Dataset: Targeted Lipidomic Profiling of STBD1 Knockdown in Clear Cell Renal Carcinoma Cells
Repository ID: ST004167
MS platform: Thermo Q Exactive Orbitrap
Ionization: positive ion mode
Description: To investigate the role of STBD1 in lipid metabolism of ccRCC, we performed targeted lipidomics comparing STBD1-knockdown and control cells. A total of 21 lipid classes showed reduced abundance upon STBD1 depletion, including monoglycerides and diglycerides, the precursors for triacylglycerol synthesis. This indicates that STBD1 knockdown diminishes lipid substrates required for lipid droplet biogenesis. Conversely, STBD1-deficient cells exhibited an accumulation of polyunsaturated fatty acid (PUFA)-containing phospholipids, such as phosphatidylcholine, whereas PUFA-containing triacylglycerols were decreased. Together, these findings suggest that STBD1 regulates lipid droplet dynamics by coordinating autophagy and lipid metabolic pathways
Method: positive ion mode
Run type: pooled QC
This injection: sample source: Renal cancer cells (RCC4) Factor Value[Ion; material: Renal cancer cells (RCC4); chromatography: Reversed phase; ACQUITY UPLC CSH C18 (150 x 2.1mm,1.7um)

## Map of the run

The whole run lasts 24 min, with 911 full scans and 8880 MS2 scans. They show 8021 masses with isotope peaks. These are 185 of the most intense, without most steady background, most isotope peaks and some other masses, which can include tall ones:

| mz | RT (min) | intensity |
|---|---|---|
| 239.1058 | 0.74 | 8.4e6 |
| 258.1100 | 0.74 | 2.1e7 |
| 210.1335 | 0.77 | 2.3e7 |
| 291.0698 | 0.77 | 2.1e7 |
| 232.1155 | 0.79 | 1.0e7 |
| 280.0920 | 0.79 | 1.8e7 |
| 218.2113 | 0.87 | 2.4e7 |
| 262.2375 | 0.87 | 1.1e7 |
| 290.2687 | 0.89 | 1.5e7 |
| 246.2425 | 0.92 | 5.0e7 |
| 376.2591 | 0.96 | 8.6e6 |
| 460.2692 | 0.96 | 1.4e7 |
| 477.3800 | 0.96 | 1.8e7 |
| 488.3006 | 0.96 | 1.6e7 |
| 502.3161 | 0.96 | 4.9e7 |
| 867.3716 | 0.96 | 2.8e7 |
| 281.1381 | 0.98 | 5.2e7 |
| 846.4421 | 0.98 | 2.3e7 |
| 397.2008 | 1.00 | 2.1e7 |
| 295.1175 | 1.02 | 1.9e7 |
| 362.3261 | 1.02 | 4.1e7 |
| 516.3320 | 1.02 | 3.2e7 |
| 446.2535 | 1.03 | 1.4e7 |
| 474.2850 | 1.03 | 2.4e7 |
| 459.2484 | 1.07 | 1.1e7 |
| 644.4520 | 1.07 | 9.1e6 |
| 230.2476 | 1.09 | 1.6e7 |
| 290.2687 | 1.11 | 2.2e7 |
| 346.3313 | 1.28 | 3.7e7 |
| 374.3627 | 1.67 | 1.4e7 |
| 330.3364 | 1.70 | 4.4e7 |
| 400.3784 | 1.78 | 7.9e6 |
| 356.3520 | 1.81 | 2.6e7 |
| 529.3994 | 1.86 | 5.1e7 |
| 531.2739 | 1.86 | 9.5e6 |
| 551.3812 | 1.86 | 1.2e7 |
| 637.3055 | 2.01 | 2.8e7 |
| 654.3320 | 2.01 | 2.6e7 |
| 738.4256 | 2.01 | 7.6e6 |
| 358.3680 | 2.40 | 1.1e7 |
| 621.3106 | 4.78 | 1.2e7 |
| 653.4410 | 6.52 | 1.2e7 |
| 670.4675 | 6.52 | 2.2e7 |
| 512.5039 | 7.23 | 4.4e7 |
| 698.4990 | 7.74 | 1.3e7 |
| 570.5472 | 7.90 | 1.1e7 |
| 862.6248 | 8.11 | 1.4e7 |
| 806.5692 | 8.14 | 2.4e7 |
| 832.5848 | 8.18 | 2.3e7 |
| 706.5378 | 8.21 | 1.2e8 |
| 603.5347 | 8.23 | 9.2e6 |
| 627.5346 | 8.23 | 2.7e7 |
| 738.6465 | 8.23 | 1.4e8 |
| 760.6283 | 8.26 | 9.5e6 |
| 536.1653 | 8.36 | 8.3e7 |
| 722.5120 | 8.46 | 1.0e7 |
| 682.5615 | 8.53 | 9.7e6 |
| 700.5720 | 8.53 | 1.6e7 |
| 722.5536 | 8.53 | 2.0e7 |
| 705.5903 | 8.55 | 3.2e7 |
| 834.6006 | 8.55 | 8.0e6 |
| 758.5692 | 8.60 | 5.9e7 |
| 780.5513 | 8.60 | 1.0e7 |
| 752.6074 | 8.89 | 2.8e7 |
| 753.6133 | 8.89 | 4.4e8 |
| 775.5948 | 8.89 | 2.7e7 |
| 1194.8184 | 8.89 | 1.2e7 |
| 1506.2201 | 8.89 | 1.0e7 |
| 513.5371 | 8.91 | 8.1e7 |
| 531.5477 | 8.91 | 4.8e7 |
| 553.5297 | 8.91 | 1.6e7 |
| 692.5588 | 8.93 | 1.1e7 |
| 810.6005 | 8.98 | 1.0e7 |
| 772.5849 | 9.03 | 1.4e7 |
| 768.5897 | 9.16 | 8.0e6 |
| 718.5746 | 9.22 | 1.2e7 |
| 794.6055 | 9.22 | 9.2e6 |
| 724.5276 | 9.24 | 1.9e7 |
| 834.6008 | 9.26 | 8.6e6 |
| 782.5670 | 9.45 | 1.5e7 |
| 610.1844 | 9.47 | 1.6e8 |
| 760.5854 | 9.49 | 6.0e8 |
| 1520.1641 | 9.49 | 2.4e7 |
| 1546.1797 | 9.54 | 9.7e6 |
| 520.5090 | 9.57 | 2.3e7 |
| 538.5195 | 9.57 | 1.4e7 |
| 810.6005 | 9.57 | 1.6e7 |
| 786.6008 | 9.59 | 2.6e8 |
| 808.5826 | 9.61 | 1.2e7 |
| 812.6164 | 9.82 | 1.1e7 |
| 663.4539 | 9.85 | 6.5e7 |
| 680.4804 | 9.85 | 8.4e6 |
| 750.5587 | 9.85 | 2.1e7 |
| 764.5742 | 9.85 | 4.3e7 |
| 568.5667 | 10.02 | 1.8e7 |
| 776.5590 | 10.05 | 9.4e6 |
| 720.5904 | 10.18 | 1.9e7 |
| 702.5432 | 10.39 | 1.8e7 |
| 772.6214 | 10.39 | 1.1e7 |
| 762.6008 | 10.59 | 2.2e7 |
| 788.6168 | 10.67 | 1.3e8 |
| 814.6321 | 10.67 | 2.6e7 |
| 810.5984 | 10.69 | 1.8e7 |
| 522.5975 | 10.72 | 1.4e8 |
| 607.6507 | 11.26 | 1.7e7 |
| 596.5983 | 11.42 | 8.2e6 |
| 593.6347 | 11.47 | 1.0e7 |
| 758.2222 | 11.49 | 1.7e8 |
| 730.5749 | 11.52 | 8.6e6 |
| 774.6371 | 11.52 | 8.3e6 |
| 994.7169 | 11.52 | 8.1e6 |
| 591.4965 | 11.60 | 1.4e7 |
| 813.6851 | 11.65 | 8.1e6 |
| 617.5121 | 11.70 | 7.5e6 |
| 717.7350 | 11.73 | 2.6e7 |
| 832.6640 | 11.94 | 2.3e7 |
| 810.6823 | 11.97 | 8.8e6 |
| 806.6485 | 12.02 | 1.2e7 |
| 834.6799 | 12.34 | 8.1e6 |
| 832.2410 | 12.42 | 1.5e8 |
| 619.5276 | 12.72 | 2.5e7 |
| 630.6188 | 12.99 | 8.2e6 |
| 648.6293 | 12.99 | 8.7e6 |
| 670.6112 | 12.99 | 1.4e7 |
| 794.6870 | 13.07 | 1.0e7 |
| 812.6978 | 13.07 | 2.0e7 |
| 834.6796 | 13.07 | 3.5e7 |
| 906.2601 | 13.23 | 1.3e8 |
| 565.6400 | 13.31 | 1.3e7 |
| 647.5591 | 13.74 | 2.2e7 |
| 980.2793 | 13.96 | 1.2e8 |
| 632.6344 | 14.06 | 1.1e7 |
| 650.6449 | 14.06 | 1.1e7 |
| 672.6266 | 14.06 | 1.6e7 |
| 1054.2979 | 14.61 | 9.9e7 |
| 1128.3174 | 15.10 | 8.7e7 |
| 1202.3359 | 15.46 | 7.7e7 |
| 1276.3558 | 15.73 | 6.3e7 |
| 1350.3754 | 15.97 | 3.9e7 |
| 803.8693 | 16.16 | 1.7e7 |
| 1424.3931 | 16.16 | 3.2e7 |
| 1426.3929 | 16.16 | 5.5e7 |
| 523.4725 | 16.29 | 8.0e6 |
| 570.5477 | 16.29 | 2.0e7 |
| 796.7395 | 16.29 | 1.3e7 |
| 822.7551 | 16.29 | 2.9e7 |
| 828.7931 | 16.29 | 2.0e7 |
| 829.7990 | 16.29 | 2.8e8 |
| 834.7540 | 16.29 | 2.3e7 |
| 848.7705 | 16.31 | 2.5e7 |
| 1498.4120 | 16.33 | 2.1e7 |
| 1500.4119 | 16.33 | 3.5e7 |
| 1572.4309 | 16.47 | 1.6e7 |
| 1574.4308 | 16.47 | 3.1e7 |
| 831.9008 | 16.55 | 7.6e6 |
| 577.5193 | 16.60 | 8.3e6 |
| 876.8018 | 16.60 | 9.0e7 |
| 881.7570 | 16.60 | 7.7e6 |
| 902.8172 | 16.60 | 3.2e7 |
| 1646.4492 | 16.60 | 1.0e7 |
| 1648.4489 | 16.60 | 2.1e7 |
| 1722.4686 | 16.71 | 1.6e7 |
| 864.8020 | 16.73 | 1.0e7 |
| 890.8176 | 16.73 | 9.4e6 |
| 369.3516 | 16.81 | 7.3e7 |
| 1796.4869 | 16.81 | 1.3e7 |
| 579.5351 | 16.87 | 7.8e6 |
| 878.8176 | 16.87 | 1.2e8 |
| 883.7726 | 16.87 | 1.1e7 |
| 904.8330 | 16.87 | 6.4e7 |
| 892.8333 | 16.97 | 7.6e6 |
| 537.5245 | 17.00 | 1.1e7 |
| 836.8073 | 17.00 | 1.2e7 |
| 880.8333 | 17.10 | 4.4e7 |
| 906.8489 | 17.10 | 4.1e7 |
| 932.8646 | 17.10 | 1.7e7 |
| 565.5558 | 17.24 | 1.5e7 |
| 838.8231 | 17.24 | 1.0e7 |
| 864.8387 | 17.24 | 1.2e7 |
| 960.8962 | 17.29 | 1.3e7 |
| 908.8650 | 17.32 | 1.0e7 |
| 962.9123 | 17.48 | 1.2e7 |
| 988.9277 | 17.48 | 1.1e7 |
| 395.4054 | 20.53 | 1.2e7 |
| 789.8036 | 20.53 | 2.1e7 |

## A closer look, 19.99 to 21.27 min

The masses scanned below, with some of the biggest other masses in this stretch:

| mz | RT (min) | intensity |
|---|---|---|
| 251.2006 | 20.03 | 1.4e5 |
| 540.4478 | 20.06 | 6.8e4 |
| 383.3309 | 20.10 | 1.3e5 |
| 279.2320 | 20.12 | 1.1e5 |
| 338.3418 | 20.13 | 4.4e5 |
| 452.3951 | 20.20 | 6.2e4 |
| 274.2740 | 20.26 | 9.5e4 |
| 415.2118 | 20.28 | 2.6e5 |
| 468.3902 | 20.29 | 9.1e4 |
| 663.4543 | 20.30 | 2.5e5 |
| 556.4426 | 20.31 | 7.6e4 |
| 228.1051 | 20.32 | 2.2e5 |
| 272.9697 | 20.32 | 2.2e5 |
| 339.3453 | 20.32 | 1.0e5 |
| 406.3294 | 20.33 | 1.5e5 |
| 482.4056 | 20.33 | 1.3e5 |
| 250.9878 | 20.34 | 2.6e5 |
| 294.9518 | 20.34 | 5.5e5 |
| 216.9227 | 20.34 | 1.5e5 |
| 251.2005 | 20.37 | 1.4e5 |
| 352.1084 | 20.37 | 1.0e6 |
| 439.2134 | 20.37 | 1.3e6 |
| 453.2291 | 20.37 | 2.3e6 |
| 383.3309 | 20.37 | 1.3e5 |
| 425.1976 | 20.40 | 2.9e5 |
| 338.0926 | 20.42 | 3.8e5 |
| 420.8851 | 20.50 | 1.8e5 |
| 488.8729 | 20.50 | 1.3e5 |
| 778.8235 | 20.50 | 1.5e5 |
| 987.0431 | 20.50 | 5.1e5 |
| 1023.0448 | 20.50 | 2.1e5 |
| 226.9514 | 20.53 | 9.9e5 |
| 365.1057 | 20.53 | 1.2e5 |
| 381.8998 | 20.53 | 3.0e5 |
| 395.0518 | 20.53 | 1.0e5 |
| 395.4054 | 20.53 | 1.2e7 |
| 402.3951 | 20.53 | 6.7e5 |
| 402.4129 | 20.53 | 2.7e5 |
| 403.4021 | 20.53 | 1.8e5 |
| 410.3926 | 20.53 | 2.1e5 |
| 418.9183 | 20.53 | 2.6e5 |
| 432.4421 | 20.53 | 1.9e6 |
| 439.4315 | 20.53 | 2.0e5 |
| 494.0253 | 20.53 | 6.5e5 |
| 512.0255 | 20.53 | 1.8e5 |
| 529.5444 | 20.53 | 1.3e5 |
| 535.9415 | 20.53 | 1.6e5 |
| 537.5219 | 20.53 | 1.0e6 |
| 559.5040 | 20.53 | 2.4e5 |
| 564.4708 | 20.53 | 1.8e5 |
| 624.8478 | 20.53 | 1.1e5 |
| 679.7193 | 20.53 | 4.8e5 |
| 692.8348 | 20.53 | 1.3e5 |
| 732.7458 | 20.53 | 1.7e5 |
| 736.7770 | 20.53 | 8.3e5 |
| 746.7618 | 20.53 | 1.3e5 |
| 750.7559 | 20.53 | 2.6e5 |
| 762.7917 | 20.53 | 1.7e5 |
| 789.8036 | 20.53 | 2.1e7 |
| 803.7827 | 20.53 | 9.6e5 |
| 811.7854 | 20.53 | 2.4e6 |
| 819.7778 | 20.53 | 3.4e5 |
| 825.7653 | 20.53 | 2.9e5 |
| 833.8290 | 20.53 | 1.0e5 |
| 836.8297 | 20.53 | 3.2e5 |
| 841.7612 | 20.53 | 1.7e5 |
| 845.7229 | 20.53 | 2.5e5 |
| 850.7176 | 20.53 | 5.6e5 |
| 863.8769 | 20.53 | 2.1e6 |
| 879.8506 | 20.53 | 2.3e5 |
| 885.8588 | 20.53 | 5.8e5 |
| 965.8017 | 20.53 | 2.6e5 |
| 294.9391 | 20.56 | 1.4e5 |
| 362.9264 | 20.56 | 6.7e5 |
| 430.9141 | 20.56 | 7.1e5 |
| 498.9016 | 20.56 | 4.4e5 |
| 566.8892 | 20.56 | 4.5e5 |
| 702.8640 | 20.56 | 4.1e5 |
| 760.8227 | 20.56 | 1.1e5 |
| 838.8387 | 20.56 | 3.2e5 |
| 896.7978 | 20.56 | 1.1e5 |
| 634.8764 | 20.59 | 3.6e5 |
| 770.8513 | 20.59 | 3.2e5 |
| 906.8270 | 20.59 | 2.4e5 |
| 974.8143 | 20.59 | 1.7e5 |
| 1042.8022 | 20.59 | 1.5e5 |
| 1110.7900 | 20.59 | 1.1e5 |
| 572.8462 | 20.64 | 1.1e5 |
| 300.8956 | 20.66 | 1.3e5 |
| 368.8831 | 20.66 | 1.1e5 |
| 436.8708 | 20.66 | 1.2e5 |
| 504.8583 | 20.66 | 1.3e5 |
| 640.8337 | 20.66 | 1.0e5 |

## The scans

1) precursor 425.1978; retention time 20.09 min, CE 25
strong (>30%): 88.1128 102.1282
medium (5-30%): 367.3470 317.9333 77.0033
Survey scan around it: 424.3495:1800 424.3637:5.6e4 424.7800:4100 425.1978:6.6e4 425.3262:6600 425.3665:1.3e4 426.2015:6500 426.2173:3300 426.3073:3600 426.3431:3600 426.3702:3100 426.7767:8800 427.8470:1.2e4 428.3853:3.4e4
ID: Fragments with one fitting formula: 102.1282 C6H16N+, 88.1128 C5H14N+.

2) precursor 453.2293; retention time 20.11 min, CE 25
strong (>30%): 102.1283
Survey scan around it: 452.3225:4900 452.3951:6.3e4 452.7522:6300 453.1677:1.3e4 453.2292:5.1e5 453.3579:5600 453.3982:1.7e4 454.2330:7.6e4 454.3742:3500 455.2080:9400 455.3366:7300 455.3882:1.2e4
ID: Fragments with one fitting formula: 102.1283 C6H16N+.

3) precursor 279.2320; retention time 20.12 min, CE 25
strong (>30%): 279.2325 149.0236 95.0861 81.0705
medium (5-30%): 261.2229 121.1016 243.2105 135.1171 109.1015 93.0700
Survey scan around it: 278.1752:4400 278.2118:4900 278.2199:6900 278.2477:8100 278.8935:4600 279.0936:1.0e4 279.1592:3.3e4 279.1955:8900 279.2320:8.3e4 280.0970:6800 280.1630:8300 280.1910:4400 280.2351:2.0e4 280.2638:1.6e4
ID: Composition C18H31O2+; not identified further.
Fragment ions:
- m/z 279.2325 C18H31O2+ (precursor)
- m/z 261.2229 C18H29O+ (H2O lost)
- m/z 135.1171 C10H15+ (C8H16O2 lost)
- m/z 121.1016 C9H13+ (C9H18O2 lost)
- m/z 109.1015 C8H13+ (C10H18O2 lost)
- m/z 95.0861 C7H11+ (C11H20O2 lost)
- m/z 93.0700 C7H9+ (C11H22O2 lost)
- m/z 81.0705 C6H9+ (C12H22O2 lost)

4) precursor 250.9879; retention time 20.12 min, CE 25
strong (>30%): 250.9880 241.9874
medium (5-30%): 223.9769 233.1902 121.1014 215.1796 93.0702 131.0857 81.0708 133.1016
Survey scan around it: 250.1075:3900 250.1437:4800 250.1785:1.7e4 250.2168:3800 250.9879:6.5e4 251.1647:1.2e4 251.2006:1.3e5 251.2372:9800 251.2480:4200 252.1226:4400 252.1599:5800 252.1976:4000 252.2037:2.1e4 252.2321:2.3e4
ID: Neutral losses: HCN to 223.9769. The spectrum may be mixed.

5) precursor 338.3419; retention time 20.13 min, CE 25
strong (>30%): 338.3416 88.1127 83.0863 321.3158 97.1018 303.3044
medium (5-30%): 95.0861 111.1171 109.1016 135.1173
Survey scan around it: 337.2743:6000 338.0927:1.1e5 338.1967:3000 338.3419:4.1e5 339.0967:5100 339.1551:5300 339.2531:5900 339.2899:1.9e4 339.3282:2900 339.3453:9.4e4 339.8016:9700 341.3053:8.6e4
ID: C22H44NO+; most likely C22H43NO as [M+H]+. No structure assigned. Likely class: Fatty Acyls.
Fragment ions:
- m/z 338.3416 C22H44NO+ (precursor)
- m/z 321.3158 C22H41O+ (NH3 lost)
- m/z 135.1173 C10H15+
- m/z 111.1171 C8H15+
- m/z 109.1016 C8H13+
- m/z 97.1018 C7H13+
- m/z 95.0861 C7H11+
- m/z 88.1127 C5H14N+
- m/z 83.0863 C6H11+

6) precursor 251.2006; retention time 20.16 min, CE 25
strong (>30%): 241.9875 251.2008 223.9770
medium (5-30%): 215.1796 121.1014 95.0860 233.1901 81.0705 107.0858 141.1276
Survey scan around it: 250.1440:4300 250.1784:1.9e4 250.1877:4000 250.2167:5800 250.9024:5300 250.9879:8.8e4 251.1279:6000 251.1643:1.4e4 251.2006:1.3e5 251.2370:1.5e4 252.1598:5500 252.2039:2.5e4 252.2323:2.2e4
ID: Composition C16H27O2+; not identified further. The spectrum may be mixed.

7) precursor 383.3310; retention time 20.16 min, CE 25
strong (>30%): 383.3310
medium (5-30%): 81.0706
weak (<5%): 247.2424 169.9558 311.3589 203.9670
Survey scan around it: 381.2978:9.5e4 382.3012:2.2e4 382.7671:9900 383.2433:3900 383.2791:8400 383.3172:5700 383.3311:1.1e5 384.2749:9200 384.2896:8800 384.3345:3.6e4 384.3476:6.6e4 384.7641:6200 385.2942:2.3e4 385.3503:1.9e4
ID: Tentative composition C27H43O+. Likely class: Steroids and steroid derivatives.
Fragment ions:
- m/z 383.3310 C27H43O+ (precursor)
- m/z 247.2424 C18H31+ (C9H12O lost)
- m/z 81.0706 C6H9+
Structure candidates for C27H42O [M+H]+, most likely first:
- 0.38 3,5-cholestadien-7-one, CC(C)CCCC(C)C1CCC2C3C(=O)C=C4C=CCCC4(C)C3CCC12C
- 0.62 something else

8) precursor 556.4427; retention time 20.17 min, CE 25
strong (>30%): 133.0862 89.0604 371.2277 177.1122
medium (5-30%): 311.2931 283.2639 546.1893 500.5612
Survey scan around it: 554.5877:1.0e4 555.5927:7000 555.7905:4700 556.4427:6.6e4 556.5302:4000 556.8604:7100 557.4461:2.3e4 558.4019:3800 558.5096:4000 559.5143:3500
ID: Likely Octaethylene glycol monododecyl ether, CCCCCCCCCCCCOCCOCCOCCOCCOCCOCCOCCOCCO or a close isomer (C28H58O9, [M+NH4]+). Likely class: Organooxygen compounds.
Fragment ions:
- m/z 283.2639 C18H35O2+
- m/z 177.1122 C8H17O4+
- m/z 133.0862 C6H13O3+
- m/z 89.0604 C4H9O2+

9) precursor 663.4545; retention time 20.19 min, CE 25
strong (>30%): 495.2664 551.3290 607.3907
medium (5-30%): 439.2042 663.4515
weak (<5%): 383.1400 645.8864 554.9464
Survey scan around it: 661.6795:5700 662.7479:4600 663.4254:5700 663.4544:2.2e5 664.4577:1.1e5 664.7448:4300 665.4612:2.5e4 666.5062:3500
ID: [M+H]+ of C42H63O4P, probably Tris(2,4-di-tert-butylphenyl)phosphate, CC(C)(C)c1ccc(OP(=O)(Oc2ccc(C(C)(C)C)cc2C(C)(C)C)Oc2ccc(C(C)(C)C)cc2C(C)(C)C)c(C(C)(C)C)c1.

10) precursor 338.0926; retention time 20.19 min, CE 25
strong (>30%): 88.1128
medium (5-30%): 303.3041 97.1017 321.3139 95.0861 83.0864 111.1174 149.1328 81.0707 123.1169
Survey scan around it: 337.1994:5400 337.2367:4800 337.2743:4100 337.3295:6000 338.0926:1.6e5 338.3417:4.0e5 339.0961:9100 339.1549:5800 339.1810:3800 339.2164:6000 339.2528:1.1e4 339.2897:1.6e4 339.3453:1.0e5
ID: Fragments with one fitting formula: 123.1169 C9H15+, 111.1174 C8H15+, 97.1017 C7H13+, 95.0861 C7H11+, 88.1128 C5H14N+, 83.0864 C6H11+, 81.0707 C6H9+. The spectrum may be mixed.

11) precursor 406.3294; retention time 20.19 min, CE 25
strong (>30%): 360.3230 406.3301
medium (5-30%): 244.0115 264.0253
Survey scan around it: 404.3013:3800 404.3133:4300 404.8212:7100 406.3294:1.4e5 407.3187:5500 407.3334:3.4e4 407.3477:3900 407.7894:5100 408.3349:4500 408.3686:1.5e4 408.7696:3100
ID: Tentative composition C23H45NNaO3+. A better scan would help confirm this.

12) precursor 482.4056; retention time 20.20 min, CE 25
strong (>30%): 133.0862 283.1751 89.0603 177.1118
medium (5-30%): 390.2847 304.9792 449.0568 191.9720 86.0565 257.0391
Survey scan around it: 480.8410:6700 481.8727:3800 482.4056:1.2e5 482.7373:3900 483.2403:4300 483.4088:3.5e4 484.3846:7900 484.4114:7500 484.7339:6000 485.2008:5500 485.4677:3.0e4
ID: C25H56NO7+; most likely C25H52O7 as [M+NH4]+. No structure assigned.

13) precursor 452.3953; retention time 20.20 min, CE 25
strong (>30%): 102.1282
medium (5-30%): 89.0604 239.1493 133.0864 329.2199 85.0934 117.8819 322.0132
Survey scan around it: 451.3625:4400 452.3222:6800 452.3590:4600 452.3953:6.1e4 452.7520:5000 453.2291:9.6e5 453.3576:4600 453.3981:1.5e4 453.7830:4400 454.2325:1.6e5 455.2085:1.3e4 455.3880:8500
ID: Tentative composition C24H54NO6+.
Fragment ions:
- m/z 239.1493 C10H23O6+

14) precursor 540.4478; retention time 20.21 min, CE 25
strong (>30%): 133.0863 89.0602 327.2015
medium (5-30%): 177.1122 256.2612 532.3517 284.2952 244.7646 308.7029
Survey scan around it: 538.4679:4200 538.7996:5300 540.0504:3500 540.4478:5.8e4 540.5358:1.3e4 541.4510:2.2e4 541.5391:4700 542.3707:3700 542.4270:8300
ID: [M+NH4]+ of C28H58O8; a weak lead is CCCCCCCCCCCCCCOCCOCCOCCOCCOCCOCCOCCO or something close to it. Likely class: Organooxygen compounds.
Fragment ions:
- m/z 284.2952 C18H38NO+

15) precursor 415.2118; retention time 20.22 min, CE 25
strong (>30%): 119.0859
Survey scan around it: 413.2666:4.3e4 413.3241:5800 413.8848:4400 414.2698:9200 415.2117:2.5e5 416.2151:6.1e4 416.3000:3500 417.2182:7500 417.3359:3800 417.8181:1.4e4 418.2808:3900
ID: Tentative composition C24H31O6+.
Fragment ions:
- m/z 119.0859 C9H11+
Structure candidates, most likely first:
- 0.25 Dimethyldibenzylidene sorbitol, Cc1ccc(C2OC3COC(c4ccc(C)c(C)c4)OC3C(C(O)CO)O2)cc1C as [M+H]+
- 0.05 Schizandrin, COc1cc2c(c(OC)c1OC)-c1c(cc(OC)c(OC)c1OC)CC(C)(O)C(C)C2 as [M+H-H2O]+
- 0.04 CCc1ccc(C2OC3COC(c4ccc(CC)cc4)OC3C(C(O)CO)O2)cc1 as [M+H]+
- 0.66 something else

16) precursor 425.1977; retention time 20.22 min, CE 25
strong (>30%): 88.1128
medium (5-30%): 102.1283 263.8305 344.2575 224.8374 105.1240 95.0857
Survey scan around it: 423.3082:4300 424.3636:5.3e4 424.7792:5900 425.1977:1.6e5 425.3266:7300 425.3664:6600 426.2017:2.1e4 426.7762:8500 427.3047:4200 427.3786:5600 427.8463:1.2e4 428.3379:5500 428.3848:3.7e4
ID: Candidate ion formulas, none certain: C26H25N4O2+, score 0.35. Fragments with one fitting formula: 102.1283 C6H16N+, 95.0857 C7H11+, 88.1128 C5H14N+.

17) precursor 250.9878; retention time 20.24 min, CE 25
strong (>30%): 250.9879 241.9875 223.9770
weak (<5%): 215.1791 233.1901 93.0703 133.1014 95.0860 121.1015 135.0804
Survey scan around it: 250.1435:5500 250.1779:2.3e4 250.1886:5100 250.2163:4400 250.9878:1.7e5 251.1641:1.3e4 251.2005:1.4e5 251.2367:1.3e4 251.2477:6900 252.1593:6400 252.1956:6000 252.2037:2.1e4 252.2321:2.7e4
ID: Reads as inorganic or metal-containing ion. A better scan would help confirm this. The spectrum may be mixed.

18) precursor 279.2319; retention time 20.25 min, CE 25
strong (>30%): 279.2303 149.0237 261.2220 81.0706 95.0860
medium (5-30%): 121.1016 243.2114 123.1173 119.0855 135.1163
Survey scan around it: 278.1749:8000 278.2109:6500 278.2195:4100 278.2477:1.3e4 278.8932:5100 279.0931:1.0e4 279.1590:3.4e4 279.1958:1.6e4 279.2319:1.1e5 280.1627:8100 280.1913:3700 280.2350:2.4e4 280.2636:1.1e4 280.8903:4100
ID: Neutral losses: H2O to 261.2220, 2 H2O to 243.2114. Fragments with one fitting formula: 123.1173 C9H15+, 121.1016 C9H13+, 95.0860 C7H11+, 81.0706 C6H9+.

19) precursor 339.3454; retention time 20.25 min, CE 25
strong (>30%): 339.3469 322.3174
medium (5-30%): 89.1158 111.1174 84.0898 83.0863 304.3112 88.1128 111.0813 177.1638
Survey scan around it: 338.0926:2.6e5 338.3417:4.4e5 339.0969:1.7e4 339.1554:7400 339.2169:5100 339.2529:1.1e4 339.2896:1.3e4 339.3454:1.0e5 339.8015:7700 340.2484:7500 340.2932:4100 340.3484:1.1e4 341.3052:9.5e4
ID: Composition C22H44NO+; not identified further. The selected precursor is its M+1 isotope peak.

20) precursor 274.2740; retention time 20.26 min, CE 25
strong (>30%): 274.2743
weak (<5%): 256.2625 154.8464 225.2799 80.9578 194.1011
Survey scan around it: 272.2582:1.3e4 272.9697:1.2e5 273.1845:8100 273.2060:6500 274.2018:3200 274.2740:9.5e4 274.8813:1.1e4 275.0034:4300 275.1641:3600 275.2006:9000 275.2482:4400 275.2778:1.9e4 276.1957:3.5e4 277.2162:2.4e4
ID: Tentative composition C16H36NO2+. A better scan would help confirm this.

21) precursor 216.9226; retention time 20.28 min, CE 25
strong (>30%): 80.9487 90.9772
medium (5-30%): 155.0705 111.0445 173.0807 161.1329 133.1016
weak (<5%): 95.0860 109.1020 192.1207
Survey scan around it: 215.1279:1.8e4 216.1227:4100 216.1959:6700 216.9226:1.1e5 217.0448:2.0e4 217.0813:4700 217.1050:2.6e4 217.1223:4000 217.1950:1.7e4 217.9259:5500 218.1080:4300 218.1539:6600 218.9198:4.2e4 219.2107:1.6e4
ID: Reads as salt cluster ion (C2H2O4ClNa4+).

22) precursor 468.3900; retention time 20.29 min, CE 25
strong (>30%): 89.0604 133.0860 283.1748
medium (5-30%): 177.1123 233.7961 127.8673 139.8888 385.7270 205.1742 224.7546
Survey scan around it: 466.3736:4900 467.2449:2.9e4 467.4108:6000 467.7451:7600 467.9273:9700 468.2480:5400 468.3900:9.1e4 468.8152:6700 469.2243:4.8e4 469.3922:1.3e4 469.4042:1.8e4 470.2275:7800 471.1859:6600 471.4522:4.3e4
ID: Tentative composition C24H54NO7+. A better scan would help confirm this.
Structure candidates for C24H50O7 [M+NH4]+, most likely first:
- 0.22 Hexaethylene glycol monododecyl ether, CCCCCCCCCCCCOCCOCCOCCOCCOCCOCCO
- 0.78 something else

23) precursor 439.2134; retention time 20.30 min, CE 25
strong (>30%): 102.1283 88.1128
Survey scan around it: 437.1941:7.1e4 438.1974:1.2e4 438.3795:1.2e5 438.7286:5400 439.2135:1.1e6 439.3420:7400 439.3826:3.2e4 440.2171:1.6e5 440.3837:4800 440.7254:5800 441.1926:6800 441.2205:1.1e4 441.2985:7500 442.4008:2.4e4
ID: Candidate ion formulas, none certain: C27H27N4O2+, score 0.63. If right, neutral C27H26N4O2, [M+H]+. If C27H27N4O2+: fragments: 102.1283 C6H16N+, 88.1128 C5H14N+.

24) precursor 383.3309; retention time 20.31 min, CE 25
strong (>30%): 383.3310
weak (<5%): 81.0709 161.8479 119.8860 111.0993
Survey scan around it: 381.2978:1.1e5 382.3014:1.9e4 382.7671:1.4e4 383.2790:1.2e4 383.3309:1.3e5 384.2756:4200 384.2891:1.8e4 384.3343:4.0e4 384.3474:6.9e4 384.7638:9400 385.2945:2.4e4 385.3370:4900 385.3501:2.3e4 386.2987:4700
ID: Tentative composition C27H43O+.

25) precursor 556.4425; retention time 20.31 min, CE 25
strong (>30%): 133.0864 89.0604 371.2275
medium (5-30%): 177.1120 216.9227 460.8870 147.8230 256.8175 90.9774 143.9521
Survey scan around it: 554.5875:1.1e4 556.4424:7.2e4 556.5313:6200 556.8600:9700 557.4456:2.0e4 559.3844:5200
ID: [M+NH4]+ of C28H58O9; a weak lead is Octaethylene glycol monododecyl ether, CCCCCCCCCCCCOCCOCCOCCOCCOCCOCCOCCOCCO or something close to it. Likely class: Organooxygen compounds. A better scan would help confirm this.
Fragment ions:
- m/z 177.1120 C8H17O4+
- m/z 133.0864 C6H13O3+
- m/z 89.0604 C4H9O2+

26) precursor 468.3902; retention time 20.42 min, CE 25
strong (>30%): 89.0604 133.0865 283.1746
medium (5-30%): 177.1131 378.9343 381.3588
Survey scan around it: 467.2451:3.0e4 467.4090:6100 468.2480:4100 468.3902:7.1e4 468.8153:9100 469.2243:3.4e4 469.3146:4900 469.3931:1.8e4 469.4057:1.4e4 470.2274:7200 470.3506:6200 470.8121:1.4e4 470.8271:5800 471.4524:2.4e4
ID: C24H54NO7+; most likely C24H50O7 as [M+NH4]+. No structure assigned. Likely class: Organooxygen compounds.
Structure candidates for C24H50O7 [M+NH4]+, most likely first:
- 0.15 Hexaethylene glycol monododecyl ether, CCCCCCCCCCCCOCCOCCOCCOCCOCCOCCO
- 0.05 CCCCCCCCCCC(C)OCCOCCOCCOCCOCCOCCO (in silico)
- 0.04 CCCCCCCC(CCCC)OCCOCCOCCOCCOCCOCCO
- 0.76 something else

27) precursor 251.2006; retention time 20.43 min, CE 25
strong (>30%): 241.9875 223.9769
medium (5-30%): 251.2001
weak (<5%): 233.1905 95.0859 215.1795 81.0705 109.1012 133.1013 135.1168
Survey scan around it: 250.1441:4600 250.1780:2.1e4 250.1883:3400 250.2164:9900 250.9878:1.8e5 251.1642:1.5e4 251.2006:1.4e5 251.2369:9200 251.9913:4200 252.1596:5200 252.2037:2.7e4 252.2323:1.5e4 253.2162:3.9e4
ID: Tentative composition C16H27O2+. A better scan would help confirm this. Some main peaks are unassigned, so the spectrum may be mixed. The spectrum may be mixed.

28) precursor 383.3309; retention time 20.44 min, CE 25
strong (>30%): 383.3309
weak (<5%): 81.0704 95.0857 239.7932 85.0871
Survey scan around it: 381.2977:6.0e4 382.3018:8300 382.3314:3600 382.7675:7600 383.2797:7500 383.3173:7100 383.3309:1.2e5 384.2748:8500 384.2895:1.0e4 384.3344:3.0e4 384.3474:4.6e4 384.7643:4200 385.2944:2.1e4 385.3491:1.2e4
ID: Tentative composition C27H43O+. Likely class: Steroids and steroid derivatives.
Fragment ions:
- m/z 383.3309 C27H43O+ (precursor)
- m/z 95.0857 C7H11+
- m/z 81.0704 C6H9+
Structure candidates for C27H42O [M+H]+, most likely first:
- 0.45 3,5-cholestadien-7-one, CC(C)CCCC(C)C1CCC2C3C(=O)C=C4C=CCCC4(C)C3CCC12C
- 0.06 CC(C)CCCC(C)C1CCC2C3C(C=O)=C4C=CCCC4(C)C3CCC12C
- 0.49 something else

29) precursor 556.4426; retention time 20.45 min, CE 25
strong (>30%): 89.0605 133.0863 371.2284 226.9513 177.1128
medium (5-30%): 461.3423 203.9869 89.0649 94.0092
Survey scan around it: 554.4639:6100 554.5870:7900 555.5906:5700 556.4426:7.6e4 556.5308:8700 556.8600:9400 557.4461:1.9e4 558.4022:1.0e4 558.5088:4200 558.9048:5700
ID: Likely Octaethylene glycol monododecyl ether, CCCCCCCCCCCCOCCOCCOCCOCCOCCOCCOCCOCCO or a close isomer (C28H58O9, [M+NH4]+). Likely class: Organooxygen compounds.
Fragment ions:
- m/z 371.2284 C16H35O9+ (C12H27N lost)
- m/z 177.1128 C8H17O4+
- m/z 133.0863 C6H13O3+
- m/z 89.0605 C4H9O2+

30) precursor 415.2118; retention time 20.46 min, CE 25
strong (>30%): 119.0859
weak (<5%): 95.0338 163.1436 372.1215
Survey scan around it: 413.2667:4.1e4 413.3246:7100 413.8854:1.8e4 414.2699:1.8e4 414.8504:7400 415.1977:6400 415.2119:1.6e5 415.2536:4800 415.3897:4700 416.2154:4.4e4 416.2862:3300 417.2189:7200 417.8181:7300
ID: Tentative composition C24H31O6+.
Fragment ions:
- m/z 119.0859 C9H11+
Structure candidates for C24H30O6 [M+H]+, most likely first:
- 0.28 Dimethyldibenzylidene sorbitol, Cc1ccc(C2OC3COC(c4ccc(C)c(C)c4)OC3C(C(O)CO)O2)cc1C
- 0.09 CCc1ccc(C2OC3COC(c4ccc(CC)cc4)OC3C(C(O)CO)O2)cc1
- 0.63 something else

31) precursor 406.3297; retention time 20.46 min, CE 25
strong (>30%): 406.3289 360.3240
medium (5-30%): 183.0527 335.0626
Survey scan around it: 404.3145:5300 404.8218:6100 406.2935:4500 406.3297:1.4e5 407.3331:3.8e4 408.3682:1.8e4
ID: Tentative composition C23H45NNaO3+.

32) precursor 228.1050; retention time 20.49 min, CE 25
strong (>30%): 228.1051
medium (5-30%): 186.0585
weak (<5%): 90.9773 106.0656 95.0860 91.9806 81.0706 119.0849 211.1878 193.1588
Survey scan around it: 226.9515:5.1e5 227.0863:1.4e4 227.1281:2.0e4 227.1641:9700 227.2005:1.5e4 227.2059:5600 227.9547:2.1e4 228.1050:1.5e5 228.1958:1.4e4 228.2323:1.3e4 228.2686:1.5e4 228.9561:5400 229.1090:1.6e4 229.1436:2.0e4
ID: Neutral losses: C3H6 to 186.0585. Fragments with one fitting formula: 106.0656 C7H8N+, 95.0860 C7H11+, 81.0706 C6H9+.

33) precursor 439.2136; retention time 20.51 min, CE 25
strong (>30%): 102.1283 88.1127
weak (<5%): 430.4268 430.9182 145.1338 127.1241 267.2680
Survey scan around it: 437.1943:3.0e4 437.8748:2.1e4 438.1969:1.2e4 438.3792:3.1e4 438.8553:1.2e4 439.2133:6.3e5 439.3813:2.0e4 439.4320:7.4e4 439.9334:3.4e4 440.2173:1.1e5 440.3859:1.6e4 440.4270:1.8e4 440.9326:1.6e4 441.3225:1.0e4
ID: Candidate ion formulas, none certain: C27H27N4O2+, score 0.23. Fragments with one fitting formula: 102.1283 C6H16N+, 88.1127 C5H14N+.

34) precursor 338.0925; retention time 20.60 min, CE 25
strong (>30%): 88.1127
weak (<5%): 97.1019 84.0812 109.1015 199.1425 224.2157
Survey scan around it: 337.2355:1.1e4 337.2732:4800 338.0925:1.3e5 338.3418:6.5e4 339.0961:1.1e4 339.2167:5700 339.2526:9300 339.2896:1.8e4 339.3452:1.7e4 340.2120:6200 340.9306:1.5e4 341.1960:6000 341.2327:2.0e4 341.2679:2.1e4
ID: Fragments with one fitting formula: 88.1127 C5H14N+.

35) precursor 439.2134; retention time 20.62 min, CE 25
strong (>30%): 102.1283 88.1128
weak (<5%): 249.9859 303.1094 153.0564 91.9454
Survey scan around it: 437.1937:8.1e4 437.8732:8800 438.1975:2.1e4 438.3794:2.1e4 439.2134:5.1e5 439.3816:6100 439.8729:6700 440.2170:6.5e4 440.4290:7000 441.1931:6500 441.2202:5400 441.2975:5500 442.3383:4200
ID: Fragments with one fitting formula: 102.1283 C6H16N+, 88.1128 C5H14N+.

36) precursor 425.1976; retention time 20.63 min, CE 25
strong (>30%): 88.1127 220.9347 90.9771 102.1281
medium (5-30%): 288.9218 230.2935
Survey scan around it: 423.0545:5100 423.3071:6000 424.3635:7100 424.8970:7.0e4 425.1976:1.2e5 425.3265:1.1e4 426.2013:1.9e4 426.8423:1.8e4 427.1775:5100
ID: Fragments with one fitting formula: 102.1281 C6H16N+, 88.1127 C5H14N+.

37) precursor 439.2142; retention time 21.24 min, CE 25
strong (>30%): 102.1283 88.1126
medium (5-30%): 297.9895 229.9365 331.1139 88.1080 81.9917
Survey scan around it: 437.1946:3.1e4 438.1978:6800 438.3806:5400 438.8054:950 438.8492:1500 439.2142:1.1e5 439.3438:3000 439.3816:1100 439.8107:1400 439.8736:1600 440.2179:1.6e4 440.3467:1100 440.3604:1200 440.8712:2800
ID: Fragments with one fitting formula: 102.1283 C6H16N+, 88.1126 C5H14N+.

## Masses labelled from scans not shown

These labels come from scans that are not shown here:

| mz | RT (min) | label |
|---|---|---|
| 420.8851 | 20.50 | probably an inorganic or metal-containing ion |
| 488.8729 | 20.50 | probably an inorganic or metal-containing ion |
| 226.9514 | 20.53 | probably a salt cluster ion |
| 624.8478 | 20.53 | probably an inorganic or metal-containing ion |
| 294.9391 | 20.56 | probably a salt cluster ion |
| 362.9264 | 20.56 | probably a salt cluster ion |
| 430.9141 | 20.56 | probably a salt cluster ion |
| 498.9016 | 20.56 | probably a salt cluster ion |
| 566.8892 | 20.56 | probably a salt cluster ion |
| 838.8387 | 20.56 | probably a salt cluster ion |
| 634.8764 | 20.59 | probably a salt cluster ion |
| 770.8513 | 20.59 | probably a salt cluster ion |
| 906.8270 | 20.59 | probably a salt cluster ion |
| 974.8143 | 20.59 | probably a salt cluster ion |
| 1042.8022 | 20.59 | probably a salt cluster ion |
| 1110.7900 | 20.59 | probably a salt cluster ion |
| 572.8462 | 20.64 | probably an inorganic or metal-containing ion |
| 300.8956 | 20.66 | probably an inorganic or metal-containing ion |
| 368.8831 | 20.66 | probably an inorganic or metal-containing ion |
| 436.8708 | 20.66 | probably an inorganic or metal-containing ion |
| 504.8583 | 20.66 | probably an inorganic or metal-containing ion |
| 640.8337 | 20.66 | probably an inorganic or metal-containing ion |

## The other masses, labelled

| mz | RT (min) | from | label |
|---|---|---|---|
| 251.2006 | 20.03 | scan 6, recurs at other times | probably C16H27O2+ (the spectrum may be mixed) (perhaps background, or a peak's tail) |
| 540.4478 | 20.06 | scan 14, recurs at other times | tentatively CCCCCCCCCCCCCCOCCOCCOCCOCCOCCOCCOCCO or an isomer, C28H58O8 [M+NH4]+, usually a lab contaminant (perhaps background, or a peak's tail) |
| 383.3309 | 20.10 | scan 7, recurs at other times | tentatively C27H43O+ (perhaps background, or a peak's tail) |
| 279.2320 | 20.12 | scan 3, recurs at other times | C18H31O2+ (perhaps background, or a peak's tail) |
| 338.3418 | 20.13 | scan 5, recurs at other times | probably C22H43NO [M+H]+ (perhaps background, or a peak's tail) |
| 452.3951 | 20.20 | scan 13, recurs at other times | tentatively C24H54NO6+ (perhaps background, or a peak's tail) |
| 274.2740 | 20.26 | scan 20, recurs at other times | tentatively C16H36NO2+ (perhaps background, or a peak's tail) |
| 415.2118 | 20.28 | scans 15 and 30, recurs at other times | tentatively C24H31O6+ (perhaps background, or a peak's tail) |
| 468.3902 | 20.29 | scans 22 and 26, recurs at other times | probably C24H50O7 [M+NH4]+ (perhaps background, or a peak's tail) |
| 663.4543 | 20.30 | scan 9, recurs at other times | likely Tris(2,4-di-tert-butylphenyl)phosphate, C42H63O4P [M+H]+, usually a lab contaminant (perhaps background, or a peak's tail) |
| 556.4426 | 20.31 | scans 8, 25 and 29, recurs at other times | likely Octaethylene glycol monododecyl ether or an isomer, C28H58O9 [M+NH4]+, usually a lab contaminant (perhaps background, or a peak's tail) |
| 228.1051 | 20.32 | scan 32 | unknown |
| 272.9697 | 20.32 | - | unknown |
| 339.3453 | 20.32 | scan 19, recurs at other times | perhaps an isotope peak of C22H44NO+ (perhaps background, or a peak's tail) |
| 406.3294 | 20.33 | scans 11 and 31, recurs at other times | tentatively C23H45NNaO3+ (perhaps background, or a peak's tail) |
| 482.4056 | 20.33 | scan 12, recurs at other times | probably C25H52O7 [M+NH4]+ (perhaps background, or a peak's tail) |
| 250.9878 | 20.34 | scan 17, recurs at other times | probably an inorganic or metal-containing ion (perhaps background, or a peak's tail) |
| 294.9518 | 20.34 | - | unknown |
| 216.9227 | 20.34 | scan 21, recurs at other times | probably a salt cluster ion (perhaps background, or a peak's tail) |
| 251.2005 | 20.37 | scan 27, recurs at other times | tentatively C16H27O2+ (the spectrum may be mixed) (perhaps background, or a peak's tail) |
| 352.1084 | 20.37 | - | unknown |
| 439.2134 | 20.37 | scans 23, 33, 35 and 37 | unknown |
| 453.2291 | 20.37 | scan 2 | unknown |
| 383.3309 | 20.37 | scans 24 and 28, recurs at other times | tentatively C27H43O+ (perhaps background, or a peak's tail) |
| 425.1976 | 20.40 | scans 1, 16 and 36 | unknown |
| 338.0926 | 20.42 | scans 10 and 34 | unknown |
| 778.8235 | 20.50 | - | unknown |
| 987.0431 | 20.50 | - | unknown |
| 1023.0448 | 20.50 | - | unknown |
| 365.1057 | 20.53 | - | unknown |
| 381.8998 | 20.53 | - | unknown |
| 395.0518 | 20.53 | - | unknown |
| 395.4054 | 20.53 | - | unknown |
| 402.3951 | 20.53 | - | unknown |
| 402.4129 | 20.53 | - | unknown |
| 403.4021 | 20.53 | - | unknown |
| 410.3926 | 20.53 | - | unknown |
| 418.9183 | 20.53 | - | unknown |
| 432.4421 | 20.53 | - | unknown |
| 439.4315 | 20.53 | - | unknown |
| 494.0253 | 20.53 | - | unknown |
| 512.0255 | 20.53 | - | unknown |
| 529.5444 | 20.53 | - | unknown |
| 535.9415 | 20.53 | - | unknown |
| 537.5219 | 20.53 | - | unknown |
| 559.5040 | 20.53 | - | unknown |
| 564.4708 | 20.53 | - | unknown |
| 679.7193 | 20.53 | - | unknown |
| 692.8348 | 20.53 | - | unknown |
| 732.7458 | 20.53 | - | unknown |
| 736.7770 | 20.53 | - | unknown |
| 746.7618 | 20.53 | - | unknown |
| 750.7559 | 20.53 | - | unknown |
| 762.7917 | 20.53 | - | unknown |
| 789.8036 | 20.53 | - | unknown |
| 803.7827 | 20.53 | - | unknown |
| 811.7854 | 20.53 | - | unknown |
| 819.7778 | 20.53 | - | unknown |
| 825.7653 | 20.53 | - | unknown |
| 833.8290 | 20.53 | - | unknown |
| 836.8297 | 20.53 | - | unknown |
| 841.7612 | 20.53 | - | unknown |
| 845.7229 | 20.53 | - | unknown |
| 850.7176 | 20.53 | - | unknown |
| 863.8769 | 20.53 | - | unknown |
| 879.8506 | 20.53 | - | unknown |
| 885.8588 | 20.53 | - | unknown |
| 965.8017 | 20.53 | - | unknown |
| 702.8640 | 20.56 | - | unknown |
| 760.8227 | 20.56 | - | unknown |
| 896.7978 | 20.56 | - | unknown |